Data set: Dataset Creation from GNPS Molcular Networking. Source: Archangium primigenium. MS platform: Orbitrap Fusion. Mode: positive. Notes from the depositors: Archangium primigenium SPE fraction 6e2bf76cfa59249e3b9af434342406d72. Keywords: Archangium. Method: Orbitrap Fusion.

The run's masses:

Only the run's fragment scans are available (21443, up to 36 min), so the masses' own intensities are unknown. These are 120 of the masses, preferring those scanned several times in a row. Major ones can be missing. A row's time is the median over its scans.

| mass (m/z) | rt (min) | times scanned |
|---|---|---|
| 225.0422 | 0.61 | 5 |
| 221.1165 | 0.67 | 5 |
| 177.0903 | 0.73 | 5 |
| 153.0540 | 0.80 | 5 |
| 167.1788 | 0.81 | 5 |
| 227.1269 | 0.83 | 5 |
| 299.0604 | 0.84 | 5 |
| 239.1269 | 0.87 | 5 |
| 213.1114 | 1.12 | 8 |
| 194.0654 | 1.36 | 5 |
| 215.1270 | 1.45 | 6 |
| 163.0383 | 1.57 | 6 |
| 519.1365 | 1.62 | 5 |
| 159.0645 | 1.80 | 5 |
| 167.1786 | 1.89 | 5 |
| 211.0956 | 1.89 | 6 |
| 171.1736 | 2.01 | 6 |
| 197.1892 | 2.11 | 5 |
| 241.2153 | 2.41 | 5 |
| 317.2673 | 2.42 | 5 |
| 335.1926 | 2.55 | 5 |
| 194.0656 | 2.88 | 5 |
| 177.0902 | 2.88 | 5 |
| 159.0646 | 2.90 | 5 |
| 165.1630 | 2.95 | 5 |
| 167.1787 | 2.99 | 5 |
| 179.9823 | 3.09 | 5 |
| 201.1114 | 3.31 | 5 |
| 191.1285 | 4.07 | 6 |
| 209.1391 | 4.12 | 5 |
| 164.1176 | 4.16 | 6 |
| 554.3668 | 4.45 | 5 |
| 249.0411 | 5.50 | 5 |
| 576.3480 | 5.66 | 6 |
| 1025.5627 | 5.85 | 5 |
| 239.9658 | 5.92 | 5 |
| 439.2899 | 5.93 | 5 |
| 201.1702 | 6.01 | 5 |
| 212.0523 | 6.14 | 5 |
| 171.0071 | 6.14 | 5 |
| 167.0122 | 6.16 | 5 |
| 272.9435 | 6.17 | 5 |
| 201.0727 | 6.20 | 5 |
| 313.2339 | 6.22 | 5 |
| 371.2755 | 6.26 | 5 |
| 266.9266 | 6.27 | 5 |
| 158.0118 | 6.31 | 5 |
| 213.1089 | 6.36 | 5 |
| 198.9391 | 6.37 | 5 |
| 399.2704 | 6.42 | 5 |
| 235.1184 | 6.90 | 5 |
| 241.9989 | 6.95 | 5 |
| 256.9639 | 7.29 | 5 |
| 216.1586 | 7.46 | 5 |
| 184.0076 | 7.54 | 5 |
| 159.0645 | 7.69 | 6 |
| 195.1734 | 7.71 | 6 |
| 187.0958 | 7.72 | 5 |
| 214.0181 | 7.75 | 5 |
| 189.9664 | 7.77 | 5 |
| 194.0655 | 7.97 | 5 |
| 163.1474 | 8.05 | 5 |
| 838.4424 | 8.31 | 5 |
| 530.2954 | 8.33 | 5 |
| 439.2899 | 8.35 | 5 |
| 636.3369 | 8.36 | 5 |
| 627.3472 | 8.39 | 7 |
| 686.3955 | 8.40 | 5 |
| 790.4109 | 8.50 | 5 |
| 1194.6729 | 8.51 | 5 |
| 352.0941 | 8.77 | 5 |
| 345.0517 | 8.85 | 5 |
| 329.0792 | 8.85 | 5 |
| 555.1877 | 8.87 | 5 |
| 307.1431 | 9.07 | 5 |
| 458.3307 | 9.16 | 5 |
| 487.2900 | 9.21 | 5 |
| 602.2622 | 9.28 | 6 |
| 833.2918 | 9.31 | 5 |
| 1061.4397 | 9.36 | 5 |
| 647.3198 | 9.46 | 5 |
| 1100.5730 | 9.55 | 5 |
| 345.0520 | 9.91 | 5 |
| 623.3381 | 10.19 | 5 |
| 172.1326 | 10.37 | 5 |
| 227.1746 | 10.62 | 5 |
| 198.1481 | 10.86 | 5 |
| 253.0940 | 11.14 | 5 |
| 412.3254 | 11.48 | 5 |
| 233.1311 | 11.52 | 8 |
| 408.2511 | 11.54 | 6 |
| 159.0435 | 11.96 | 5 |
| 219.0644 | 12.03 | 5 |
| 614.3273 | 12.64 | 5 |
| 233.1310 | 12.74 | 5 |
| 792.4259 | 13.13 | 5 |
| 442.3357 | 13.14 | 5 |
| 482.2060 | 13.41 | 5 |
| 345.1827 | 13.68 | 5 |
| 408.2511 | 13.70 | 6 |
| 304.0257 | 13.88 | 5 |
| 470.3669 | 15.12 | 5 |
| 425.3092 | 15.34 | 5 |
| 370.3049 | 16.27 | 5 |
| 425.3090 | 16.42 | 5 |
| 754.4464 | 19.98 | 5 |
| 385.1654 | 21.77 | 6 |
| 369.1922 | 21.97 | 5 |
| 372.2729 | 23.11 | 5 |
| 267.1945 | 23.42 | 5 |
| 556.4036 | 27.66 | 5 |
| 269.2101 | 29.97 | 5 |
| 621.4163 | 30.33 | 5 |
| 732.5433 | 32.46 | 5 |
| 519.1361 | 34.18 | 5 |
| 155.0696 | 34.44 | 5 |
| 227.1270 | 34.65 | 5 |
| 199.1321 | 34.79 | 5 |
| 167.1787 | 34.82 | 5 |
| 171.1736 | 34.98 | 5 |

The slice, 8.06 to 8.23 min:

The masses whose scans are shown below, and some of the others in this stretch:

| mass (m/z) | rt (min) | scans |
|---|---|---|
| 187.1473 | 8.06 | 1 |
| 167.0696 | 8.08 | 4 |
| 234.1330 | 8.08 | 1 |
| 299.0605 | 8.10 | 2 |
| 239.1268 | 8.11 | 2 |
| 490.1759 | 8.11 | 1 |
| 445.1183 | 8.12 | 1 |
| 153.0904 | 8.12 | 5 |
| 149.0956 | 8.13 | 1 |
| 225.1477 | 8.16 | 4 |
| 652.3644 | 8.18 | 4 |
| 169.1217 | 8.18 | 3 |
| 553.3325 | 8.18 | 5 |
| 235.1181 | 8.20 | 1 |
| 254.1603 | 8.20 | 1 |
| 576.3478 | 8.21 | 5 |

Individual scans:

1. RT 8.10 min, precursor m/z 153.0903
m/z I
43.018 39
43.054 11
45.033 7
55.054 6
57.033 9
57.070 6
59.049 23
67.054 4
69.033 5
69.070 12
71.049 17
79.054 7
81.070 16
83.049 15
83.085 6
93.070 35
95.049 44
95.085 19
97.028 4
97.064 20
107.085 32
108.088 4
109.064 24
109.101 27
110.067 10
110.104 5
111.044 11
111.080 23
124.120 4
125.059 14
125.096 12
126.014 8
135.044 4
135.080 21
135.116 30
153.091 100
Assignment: Composition C9H13O2+; not identified further.
Peak formulas, by exact mass: 43.018 C2H3O+ | 43.054 C3H7+ | 45.033 C2H5O+ | 55.054 C4H7+ loss of C5H6O2 | 57.033 C3H5O+ loss of C6H8O | 57.070 C4H9+ loss of C5H4O2 | 59.049 C3H7O+ loss of C6H6O | 67.054 C5H7+ loss of C4H6O2 | 69.033 C4H5O+ loss of C5H8O | 69.070 C5H9+ loss of C4H4O2 | 71.049 C4H7O+ loss of C5H6O | 79.054 C6H7+ loss of C3H6O2 | 81.070 C6H9+ loss of C3H4O2 | 83.049 C5H7O+ loss of C4H6O | 83.085 C6H11+ loss of C3H2O2 | 93.070 C7H9+ loss of C2H4O2 | 95.049 C6H7O+ loss of C3H6O | 95.085 C7H11+ loss of C2H2O2 | 97.028 C5H5O2+ loss of C4H8 | 97.064 C6H9O+ loss of C3H4O | 107.085 C8H11+ loss of CH2O2 | 109.064 C7H9O+ loss of C2H4O | 109.101 C8H13+ loss of CO2 | 111.044 C6H7O2+ loss of C3H6 | 111.080 C7H11O+ loss of C2H2O | 125.059 C7H9O2+ loss of C2H4 | 125.096 C8H13O+ loss of CO | 135.080 C9H11O+ loss of H2O | 153.091 C9H13O2+ precursor

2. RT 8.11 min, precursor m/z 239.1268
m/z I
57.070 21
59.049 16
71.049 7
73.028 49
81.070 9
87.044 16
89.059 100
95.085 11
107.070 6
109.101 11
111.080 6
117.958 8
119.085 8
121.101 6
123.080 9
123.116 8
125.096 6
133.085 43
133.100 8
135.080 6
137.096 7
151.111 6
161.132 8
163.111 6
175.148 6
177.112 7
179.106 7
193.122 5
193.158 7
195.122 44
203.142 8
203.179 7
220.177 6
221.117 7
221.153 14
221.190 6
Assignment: C13H19O4+; most likely C13H18O4 as [M+H]+. No structure assigned.
Peak formulas, by exact mass: 57.070 C4H9+ | 59.049 C3H7O+ | 71.049 C4H7O+ | 73.028 C3H5O2+ | 81.070 C6H9+ | 87.044 C4H7O2+ | 89.059 C4H9O2+ | 95.085 C7H11+ | 107.070 C4H11O3+ | 109.101 C8H13+ | 111.080 C7H11O+ | 119.085 C9H11+ | 121.101 C9H13+ | 123.080 C8H11O+ | 123.116 C9H15+ | 125.096 C8H13O+ | 133.085 C6H13O3+ | 133.100 C10H13+ | 135.080 C9H11O+ | 137.096 C9H13O+ | 151.111 C10H15O+ loss of C3H4O3 | 161.132 C12H17+ loss of CH2O4 | 163.111 C11H15O+ loss of C2H4O3 | 179.106 C11H15O2+ loss of C2H4O2 | 193.122 C12H17O2+ loss of CH2O2 | 221.117 C13H17O3+ loss of H2O

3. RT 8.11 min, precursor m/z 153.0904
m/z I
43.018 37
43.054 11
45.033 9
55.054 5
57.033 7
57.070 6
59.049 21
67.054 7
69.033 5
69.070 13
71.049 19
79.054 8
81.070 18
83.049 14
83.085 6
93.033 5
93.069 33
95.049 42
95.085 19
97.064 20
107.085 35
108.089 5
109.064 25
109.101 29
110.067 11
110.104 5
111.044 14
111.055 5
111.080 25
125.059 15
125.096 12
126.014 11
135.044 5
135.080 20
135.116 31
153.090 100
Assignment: Composition C9H13O2+; not identified further.
Peak formulas, by exact mass: 43.018 C2H3O+ | 43.054 C3H7+ | 45.033 C2H5O+ | 55.054 C4H7+ loss of C5H6O2 | 57.033 C3H5O+ loss of C6H8O | 57.070 C4H9+ loss of C5H4O2 | 59.049 C3H7O+ loss of C6H6O | 67.054 C5H7+ loss of C4H6O2 | 69.033 C4H5O+ loss of C5H8O | 69.070 C5H9+ loss of C4H4O2 | 71.049 C4H7O+ loss of C5H6O | 79.054 C6H7+ loss of C3H6O2 | 81.070 C6H9+ loss of C3H4O2 | 83.049 C5H7O+ loss of C4H6O | 83.085 C6H11+ loss of C3H2O2 | 93.033 C6H5O+ loss of C3H8O | 93.069 C7H9+ loss of C2H4O2 | 95.049 C6H7O+ loss of C3H6O | 95.085 C7H11+ loss of C2H2O2 | 97.064 C6H9O+ loss of C3H4O | 107.085 C8H11+ loss of CH2O2 | 109.064 C7H9O+ loss of C2H4O | 109.101 C8H13+ loss of CO2 | 111.044 C6H7O2+ loss of C3H6 | 111.080 C7H11O+ loss of C2H2O | 125.059 C7H9O2+ loss of C2H4 | 125.096 C8H13O+ loss of CO | 135.080 C9H11O+ loss of H2O | 153.090 C9H13O2+ precursor

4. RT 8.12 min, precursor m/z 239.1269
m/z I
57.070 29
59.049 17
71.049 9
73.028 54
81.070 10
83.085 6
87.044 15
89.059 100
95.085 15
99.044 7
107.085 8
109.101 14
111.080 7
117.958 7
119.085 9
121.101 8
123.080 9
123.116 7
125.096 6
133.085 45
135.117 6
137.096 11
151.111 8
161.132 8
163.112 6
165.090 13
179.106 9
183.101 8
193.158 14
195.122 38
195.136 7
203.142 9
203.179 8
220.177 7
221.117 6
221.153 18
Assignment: C13H19O4+; most likely C13H18O4 as [M+H]+. No structure assigned.
Peak formulas, by exact mass: 57.070 C4H9+ | 59.049 C3H7O+ | 71.049 C4H7O+ | 73.028 C3H5O2+ | 81.070 C6H9+ | 83.085 C6H11+ | 87.044 C4H7O2+ | 89.059 C4H9O2+ | 95.085 C7H11+ | 99.044 C5H7O2+ | 107.085 C8H11+ | 109.101 C8H13+ | 111.080 C7H11O+ | 119.085 C9H11+ | 121.101 C9H13+ | 123.080 C8H11O+ | 123.116 C9H15+ | 125.096 C8H13O+ | 133.085 C6H13O3+ | 135.117 C10H15+ | 137.096 C9H13O+ | 151.111 C10H15O+ loss of C3H4O3 | 161.132 C12H17+ loss of CH2O4 | 163.112 C11H15O+ loss of C2H4O3 | 165.090 C10H13O2+ loss of C3H6O2 | 179.106 C11H15O2+ loss of C2H4O2 | 183.101 C10H15O3+ loss of C3H4O | 195.136 C12H19O2+ loss of CO2 | 221.117 C13H17O3+ loss of H2O

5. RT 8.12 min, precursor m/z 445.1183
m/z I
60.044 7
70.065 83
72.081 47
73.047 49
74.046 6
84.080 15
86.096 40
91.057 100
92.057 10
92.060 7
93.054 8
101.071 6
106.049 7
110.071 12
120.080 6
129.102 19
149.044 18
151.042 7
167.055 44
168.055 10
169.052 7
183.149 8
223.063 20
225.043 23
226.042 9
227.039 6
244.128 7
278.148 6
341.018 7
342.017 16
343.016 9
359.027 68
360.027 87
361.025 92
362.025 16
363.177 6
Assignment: Reads as metal adduct ion.

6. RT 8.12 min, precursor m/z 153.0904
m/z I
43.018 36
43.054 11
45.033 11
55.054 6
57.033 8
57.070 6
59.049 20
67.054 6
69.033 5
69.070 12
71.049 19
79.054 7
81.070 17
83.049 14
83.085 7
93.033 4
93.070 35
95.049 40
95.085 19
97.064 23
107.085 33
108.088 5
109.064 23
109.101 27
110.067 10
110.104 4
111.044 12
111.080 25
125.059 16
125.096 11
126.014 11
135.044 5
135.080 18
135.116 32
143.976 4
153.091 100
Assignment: Composition C9H13O2+; not identified further.
Peak formulas, by exact mass: 43.018 C2H3O+ | 43.054 C3H7+ | 45.033 C2H5O+ | 55.054 C4H7+ loss of C5H6O2 | 57.033 C3H5O+ loss of C6H8O | 57.070 C4H9+ loss of C5H4O2 | 59.049 C3H7O+ loss of C6H6O | 67.054 C5H7+ loss of C4H6O2 | 69.033 C4H5O+ loss of C5H8O | 69.070 C5H9+ loss of C4H4O2 | 71.049 C4H7O+ loss of C5H6O | 79.054 C6H7+ loss of C3H6O2 | 81.070 C6H9+ loss of C3H4O2 | 83.049 C5H7O+ loss of C4H6O | 83.085 C6H11+ loss of C3H2O2 | 93.033 C6H5O+ loss of C3H8O | 93.070 C7H9+ loss of C2H4O2 | 95.049 C6H7O+ loss of C3H6O | 95.085 C7H11+ loss of C2H2O2 | 97.064 C6H9O+ loss of C3H4O | 107.085 C8H11+ loss of CH2O2 | 109.064 C7H9O+ loss of C2H4O | 109.101 C8H13+ loss of CO2 | 111.044 C6H7O2+ loss of C3H6 | 111.080 C7H11O+ loss of C2H2O | 125.059 C7H9O2+ loss of C2H4 | 125.096 C8H13O+ loss of CO | 135.080 C9H11O+ loss of H2O | 153.091 C9H13O2+ precursor

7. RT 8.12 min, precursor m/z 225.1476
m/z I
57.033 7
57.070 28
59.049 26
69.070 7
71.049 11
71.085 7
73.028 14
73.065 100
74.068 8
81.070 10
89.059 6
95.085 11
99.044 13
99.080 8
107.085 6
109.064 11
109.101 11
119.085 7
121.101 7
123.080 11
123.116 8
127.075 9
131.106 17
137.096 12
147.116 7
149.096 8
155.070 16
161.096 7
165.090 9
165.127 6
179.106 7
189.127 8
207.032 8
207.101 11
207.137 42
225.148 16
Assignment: Composition C13H21O3+; not identified further.
Peak formulas, by exact mass: 57.033 C3H5O+ | 57.070 C4H9+ | 59.049 C3H7O+ | 69.070 C5H9+ | 71.049 C4H7O+ | 71.085 C5H11+ | 73.028 C3H5O2+ | 73.065 C4H9O+ | 81.070 C6H9+ | 95.085 C7H11+ | 99.044 C5H7O2+ | 99.080 C6H11O+ | 107.085 C8H11+ | 109.064 C7H9O+ | 109.101 C8H13+ | 119.085 C9H11+ | 121.101 C9H13+ | 123.080 C8H11O+ | 123.116 C9H15+ | 127.075 C7H11O2+ loss of C6H10O | 131.106 C7H15O2+ loss of C6H6O | 137.096 C9H13O+ loss of C4H8O2 | 147.116 C11H15+ loss of C2H6O3 | 149.096 C10H13O+ loss of C3H8O2 | 155.070 C8H11O3+ loss of C5H10 | 161.096 C11H13O+ | 165.090 C10H13O2+ loss of C3H8O | 165.127 C11H17O+ loss of C2H4O2 | 179.106 C11H15O2+ loss of C2H6O | 189.127 C13H17O+ loss of 2 H2O | 207.137 C13H19O2+ loss of H2O | 225.148 C13H21O3+ precursor

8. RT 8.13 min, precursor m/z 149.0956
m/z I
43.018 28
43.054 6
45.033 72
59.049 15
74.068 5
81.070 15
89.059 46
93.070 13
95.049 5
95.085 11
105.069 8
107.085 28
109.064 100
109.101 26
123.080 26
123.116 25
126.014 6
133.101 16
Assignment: Composition C10H13O+; not identified further.
Peak formulas, by exact mass: 43.018 C2H3O+ | 43.054 C3H7+ | 45.033 C2H5O+ | 59.049 C3H7O+ loss of C7H6 | 81.070 C6H9+ loss of C4H4O | 93.070 C7H9+ loss of C3H4O | 95.049 C6H7O+ loss of C4H6 | 95.085 C7H11+ loss of C3H2O | 105.069 C8H9+ loss of C2H4O | 107.085 C8H11+ loss of C2H2O | 109.064 C7H9O+ loss of C3H4 | 123.080 C8H11O+ loss of C2H2

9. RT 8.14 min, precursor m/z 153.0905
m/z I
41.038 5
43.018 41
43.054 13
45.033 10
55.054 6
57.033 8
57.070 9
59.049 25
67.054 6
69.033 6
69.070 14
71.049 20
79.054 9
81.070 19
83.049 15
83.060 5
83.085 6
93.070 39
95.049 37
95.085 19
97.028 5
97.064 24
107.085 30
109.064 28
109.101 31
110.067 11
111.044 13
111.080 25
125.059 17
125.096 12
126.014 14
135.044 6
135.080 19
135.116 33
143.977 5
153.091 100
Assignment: Composition C9H13O2+; not identified further.
Peak formulas, by exact mass: 41.038 C3H5+ | 43.018 C2H3O+ | 43.054 C3H7+ | 45.033 C2H5O+ | 55.054 C4H7+ loss of C5H6O2 | 57.033 C3H5O+ loss of C6H8O | 57.070 C4H9+ loss of C5H4O2 | 59.049 C3H7O+ loss of C6H6O | 67.054 C5H7+ loss of C4H6O2 | 69.033 C4H5O+ loss of C5H8O | 69.070 C5H9+ loss of C4H4O2 | 71.049 C4H7O+ loss of C5H6O | 79.054 C6H7+ loss of C3H6O2 | 81.070 C6H9+ loss of C3H4O2 | 83.049 C5H7O+ loss of C4H6O | 83.085 C6H11+ loss of C3H2O2 | 93.070 C7H9+ loss of C2H4O2 | 95.049 C6H7O+ loss of C3H6O | 95.085 C7H11+ loss of C2H2O2 | 97.028 C5H5O2+ loss of C4H8 | 97.064 C6H9O+ loss of C3H4O | 107.085 C8H11+ loss of CH2O2 | 109.064 C7H9O+ loss of C2H4O | 109.101 C8H13+ loss of CO2 | 111.044 C6H7O2+ loss of C3H6 | 111.080 C7H11O+ loss of C2H2O | 125.059 C7H9O2+ loss of C2H4 | 125.096 C8H13O+ loss of CO | 135.080 C9H11O+ loss of H2O | 153.091 C9H13O2+ precursor

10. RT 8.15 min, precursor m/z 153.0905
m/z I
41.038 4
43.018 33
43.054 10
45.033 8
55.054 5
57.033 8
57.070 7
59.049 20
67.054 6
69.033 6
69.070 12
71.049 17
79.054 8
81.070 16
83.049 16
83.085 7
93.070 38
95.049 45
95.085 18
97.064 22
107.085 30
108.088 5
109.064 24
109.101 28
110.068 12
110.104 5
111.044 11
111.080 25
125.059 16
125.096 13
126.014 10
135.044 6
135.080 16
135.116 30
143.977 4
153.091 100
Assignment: Composition C9H13O2+; not identified further.
Peak formulas, by exact mass: 41.038 C3H5+ | 43.018 C2H3O+ | 43.054 C3H7+ | 45.033 C2H5O+ | 55.054 C4H7+ loss of C5H6O2 | 57.033 C3H5O+ loss of C6H8O | 57.070 C4H9+ loss of C5H4O2 | 59.049 C3H7O+ loss of C6H6O | 67.054 C5H7+ loss of C4H6O2 | 69.033 C4H5O+ loss of C5H8O | 69.070 C5H9+ loss of C4H4O2 | 71.049 C4H7O+ loss of C5H6O | 79.054 C6H7+ loss of C3H6O2 | 81.070 C6H9+ loss of C3H4O2 | 83.049 C5H7O+ loss of C4H6O | 83.085 C6H11+ loss of C3H2O2 | 93.070 C7H9+ loss of C2H4O2 | 95.049 C6H7O+ loss of C3H6O | 95.085 C7H11+ loss of C2H2O2 | 97.064 C6H9O+ loss of C3H4O | 107.085 C8H11+ loss of CH2O2 | 109.064 C7H9O+ loss of C2H4O | 109.101 C8H13+ loss of CO2 | 111.044 C6H7O2+ loss of C3H6 | 111.080 C7H11O+ loss of C2H2O | 125.059 C7H9O2+ loss of C2H4 | 125.096 C8H13O+ loss of CO | 135.080 C9H11O+ loss of H2O | 153.091 C9H13O2+ precursor

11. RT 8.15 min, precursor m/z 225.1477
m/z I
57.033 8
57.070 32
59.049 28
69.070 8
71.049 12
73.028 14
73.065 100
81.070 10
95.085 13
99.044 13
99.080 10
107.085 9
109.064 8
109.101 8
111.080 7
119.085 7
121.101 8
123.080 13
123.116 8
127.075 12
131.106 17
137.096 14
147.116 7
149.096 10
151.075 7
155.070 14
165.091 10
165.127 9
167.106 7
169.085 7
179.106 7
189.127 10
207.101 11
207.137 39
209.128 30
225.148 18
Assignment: Composition C13H21O3+; not identified further.
Peak formulas, by exact mass: 57.033 C3H5O+ | 57.070 C4H9+ | 59.049 C3H7O+ | 69.070 C5H9+ | 71.049 C4H7O+ | 73.028 C3H5O2+ | 73.065 C4H9O+ | 81.070 C6H9+ | 95.085 C7H11+ | 99.044 C5H7O2+ | 99.080 C6H11O+ | 107.085 C8H11+ | 109.064 C7H9O+ | 109.101 C8H13+ | 111.080 C7H11O+ | 119.085 C9H11+ | 121.101 C9H13+ | 123.080 C8H11O+ | 123.116 C9H15+ | 127.075 C7H11O2+ loss of C6H10O | 131.106 C7H15O2+ loss of C6H6O | 137.096 C9H13O+ loss of C4H8O2 | 147.116 C11H15+ loss of C2H6O3 | 149.096 C10H13O+ loss of C3H8O2 | 151.075 C9H11O2+ loss of C4H10O | 155.070 C8H11O3+ loss of C5H10 | 165.091 C10H13O2+ loss of C3H8O | 165.127 C11H17O+ loss of C2H4O2 | 167.106 C10H15O2+ loss of C3H6O | 169.085 C9H13O3+ loss of C4H8 | 179.106 C11H15O2+ loss of C2H6O | 189.127 C13H17O+ loss of 2 H2O | 207.137 C13H19O2+ loss of H2O | 225.148 C13H21O3+ precursor

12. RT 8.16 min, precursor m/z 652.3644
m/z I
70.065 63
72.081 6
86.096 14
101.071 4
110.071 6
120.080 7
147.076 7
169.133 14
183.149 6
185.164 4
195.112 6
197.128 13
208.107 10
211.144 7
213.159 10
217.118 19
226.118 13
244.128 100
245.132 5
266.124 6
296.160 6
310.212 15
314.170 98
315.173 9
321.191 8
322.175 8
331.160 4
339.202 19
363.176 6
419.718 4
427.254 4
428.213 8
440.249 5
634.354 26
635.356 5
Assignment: C30H50N7O9+; most likely C30H49N7O9 as [M+H]+. No structure assigned. Class: Polypeptides.
Peak formulas, by exact mass: 70.065 C4H8N+ | 72.081 C4H10N+ | 86.096 C5H12N+ | 101.071 C4H9N2O+ | 110.071 C5H8N3+ | 120.080 C8H10N+ | 147.076 C5H11N2O3+ | 169.133 C9H17N2O+ | 183.149 C10H19N2O+ | 185.164 C10H21N2O+ | 195.112 C10H15N2O2+ | 197.128 C10H17N2O2+ | 208.107 C10H14N3O2+ | 211.144 C11H19N2O2+ | 213.159 C11H21N2O2+ | 217.118 C9H17N2O4+ | 226.118 C10H16N3O3+ | 244.128 C10H18N3O4+ | 266.124 C11H16N5O3+ | 296.160 C14H22N3O4+ | 310.212 C16H28N3O3+ | 314.170 C14H24N3O5+ | 321.191 C16H25N4O3+ | 322.175 C16H24N3O4+ | 331.160 C13H23N4O6+ | 339.202 C16H27N4O4+ | 363.176 C16H23N6O4+ | 427.254 C20H35N4O6+ | 428.213 C18H30N5O7+ | 440.249 C20H34N5O6+ | 634.354 C30H48N7O8+ loss of H2O

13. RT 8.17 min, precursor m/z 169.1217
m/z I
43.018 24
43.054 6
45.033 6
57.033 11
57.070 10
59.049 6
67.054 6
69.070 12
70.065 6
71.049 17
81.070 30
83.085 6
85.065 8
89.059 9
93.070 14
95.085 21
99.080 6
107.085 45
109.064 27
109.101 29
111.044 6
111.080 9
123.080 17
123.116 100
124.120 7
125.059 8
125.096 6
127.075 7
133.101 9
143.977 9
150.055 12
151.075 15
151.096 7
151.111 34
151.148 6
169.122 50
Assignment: C10H17O2+; most likely C10H16O2 as [M+H]+. No structure assigned.
Peak formulas, by exact mass: 43.018 C2H3O+ | 43.054 C3H7+ | 45.033 C2H5O+ | 57.033 C3H5O+ | 57.070 C4H9+ | 59.049 C3H7O+ | 67.054 C5H7+ | 69.070 C5H9+ | 71.049 C4H7O+ loss of C6H10O | 81.070 C6H9+ loss of C4H8O2 | 83.085 C6H11+ loss of C4H6O2 | 85.065 C5H9O+ loss of C5H8O | 93.070 C7H9+ loss of C3H8O2 | 95.085 C7H11+ loss of C3H6O2 | 99.080 C6H11O+ loss of C4H6O | 107.085 C8H11+ loss of C2H6O2 | 109.064 C7H9O+ loss of C3H8O | 109.101 C8H13+ loss of C2H4O2 | 111.044 C6H7O2+ loss of C4H10 | 111.080 C7H11O+ loss of C3H6O | 123.080 C8H11O+ loss of C2H6O | 123.116 C9H15+ loss of CH2O2 | 125.059 C7H9O2+ loss of C3H8 | 125.096 C8H13O+ loss of C2H4O | 127.075 C7H11O2+ loss of C3H6 | 133.101 C10H13+ loss of 2 H2O | 151.111 C10H15O+ loss of H2O | 169.122 C10H17O2+ precursor
Ranked candidates for C10H16O2 [M+H]+: diosphenol, CC1=C(O)C(=O)C(C(C)C)CC1: 5% | Geranic acid, CC(C)=CCCC(C)=CC(=O)O: 5% | Massoia lactone, CCCCCC1CC=CC(=O)O1: 4% | not listed: 86%

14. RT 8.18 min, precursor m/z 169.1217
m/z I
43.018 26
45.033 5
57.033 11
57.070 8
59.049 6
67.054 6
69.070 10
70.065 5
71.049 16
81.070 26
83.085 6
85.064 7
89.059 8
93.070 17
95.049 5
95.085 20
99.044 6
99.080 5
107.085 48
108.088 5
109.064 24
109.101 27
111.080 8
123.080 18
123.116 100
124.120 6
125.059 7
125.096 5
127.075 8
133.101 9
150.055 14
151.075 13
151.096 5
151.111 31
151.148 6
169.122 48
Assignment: C10H17O2+; most likely C10H16O2 as [M+H]+. No structure assigned.
Peak formulas, by exact mass: 43.018 C2H3O+ | 45.033 C2H5O+ | 57.033 C3H5O+ | 57.070 C4H9+ | 59.049 C3H7O+ | 67.054 C5H7+ | 69.070 C5H9+ | 71.049 C4H7O+ loss of C6H10O | 81.070 C6H9+ loss of C4H8O2 | 83.085 C6H11+ loss of C4H6O2 | 85.064 C5H9O+ loss of C5H8O | 93.070 C7H9+ loss of C3H8O2 | 95.049 C6H7O+ loss of C4H10O | 95.085 C7H11+ loss of C3H6O2 | 99.044 C5H7O2+ loss of C5H10 | 99.080 C6H11O+ loss of C4H6O | 107.085 C8H11+ loss of C2H6O2 | 109.064 C7H9O+ loss of C3H8O | 109.101 C8H13+ loss of C2H4O2 | 111.080 C7H11O+ loss of C3H6O | 123.080 C8H11O+ loss of C2H6O | 123.116 C9H15+ loss of CH2O2 | 125.059 C7H9O2+ loss of C3H8 | 125.096 C8H13O+ loss of C2H4O | 127.075 C7H11O2+ loss of C3H6 | 133.101 C10H13+ loss of 2 H2O | 151.111 C10H15O+ loss of H2O | 169.122 C10H17O2+ precursor

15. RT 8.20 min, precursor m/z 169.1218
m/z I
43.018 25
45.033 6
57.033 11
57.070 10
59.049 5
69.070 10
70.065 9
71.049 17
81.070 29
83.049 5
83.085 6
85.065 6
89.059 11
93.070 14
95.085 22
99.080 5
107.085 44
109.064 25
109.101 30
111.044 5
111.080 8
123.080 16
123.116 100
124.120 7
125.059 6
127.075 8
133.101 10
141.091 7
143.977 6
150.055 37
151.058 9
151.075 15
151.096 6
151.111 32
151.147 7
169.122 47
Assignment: C10H17O2+; most likely C10H16O2 as [M+H]+. No structure assigned.
Peak formulas, by exact mass: 43.018 C2H3O+ | 45.033 C2H5O+ | 57.033 C3H5O+ | 57.070 C4H9+ | 59.049 C3H7O+ | 69.070 C5H9+ | 71.049 C4H7O+ loss of C6H10O | 81.070 C6H9+ loss of C4H8O2 | 83.049 C5H7O+ loss of C5H10O | 83.085 C6H11+ loss of C4H6O2 | 85.065 C5H9O+ loss of C5H8O | 93.070 C7H9+ loss of C3H8O2 | 95.085 C7H11+ loss of C3H6O2 | 99.080 C6H11O+ loss of C4H6O | 107.085 C8H11+ loss of C2H6O2 | 109.064 C7H9O+ loss of C3H8O | 109.101 C8H13+ loss of C2H4O2 | 111.044 C6H7O2+ loss of C4H10 | 111.080 C7H11O+ loss of C3H6O | 123.080 C8H11O+ loss of C2H6O | 123.116 C9H15+ loss of CH2O2 | 125.059 C7H9O2+ loss of C3H8 | 127.075 C7H11O2+ loss of C3H6 | 133.101 C10H13+ loss of 2 H2O | 141.091 C8H13O2+ loss of C2H4 | 151.111 C10H15O+ loss of H2O | 169.122 C10H17O2+ precursor
Ranked candidates for C10H16O2 [M+H]+: Chrysanthemic acid, CC(C)=CC1C(C(=O)O)C1(C)C: 16% | Geranic acid, CC(C)=CCCC(C)=CC(=O)O: 6% | jasmolactone, CC=CCCC1CCCC(=O)O1: 6% | 4,7-dimethylocta-3,6-dienoic acid, CC(C)=CCC(C)=CCC(=O)O: 3% | not listed: 69%

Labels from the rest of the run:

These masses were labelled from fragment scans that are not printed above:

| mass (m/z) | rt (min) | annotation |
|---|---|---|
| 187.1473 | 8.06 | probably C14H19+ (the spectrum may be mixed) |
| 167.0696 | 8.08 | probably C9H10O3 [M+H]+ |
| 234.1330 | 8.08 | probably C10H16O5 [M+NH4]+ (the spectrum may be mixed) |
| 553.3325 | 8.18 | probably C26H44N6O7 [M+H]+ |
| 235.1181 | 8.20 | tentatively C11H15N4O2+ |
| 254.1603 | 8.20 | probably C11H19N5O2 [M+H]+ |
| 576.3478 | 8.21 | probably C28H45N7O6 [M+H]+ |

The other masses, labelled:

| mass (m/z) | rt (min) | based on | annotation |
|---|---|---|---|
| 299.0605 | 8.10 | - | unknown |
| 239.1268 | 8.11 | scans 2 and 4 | probably C13H18O4 [M+H]+ |
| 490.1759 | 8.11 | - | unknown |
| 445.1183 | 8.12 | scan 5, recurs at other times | probably a metal adduct ion (perhaps background, or a peak's tail) |
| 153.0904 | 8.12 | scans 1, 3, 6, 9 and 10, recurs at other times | C9H13O2+ (perhaps background, or a peak's tail) |
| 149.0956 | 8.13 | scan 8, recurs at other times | C10H13O+ (perhaps background, or a peak's tail) |
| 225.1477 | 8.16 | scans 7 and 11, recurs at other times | C13H21O3+ (perhaps background, or a peak's tail) |
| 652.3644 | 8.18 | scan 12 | probably C30H49N7O9 [M+H]+ |
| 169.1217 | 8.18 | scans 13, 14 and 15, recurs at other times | probably C10H16O2 [M+H]+ (perhaps background, or a peak's tail) |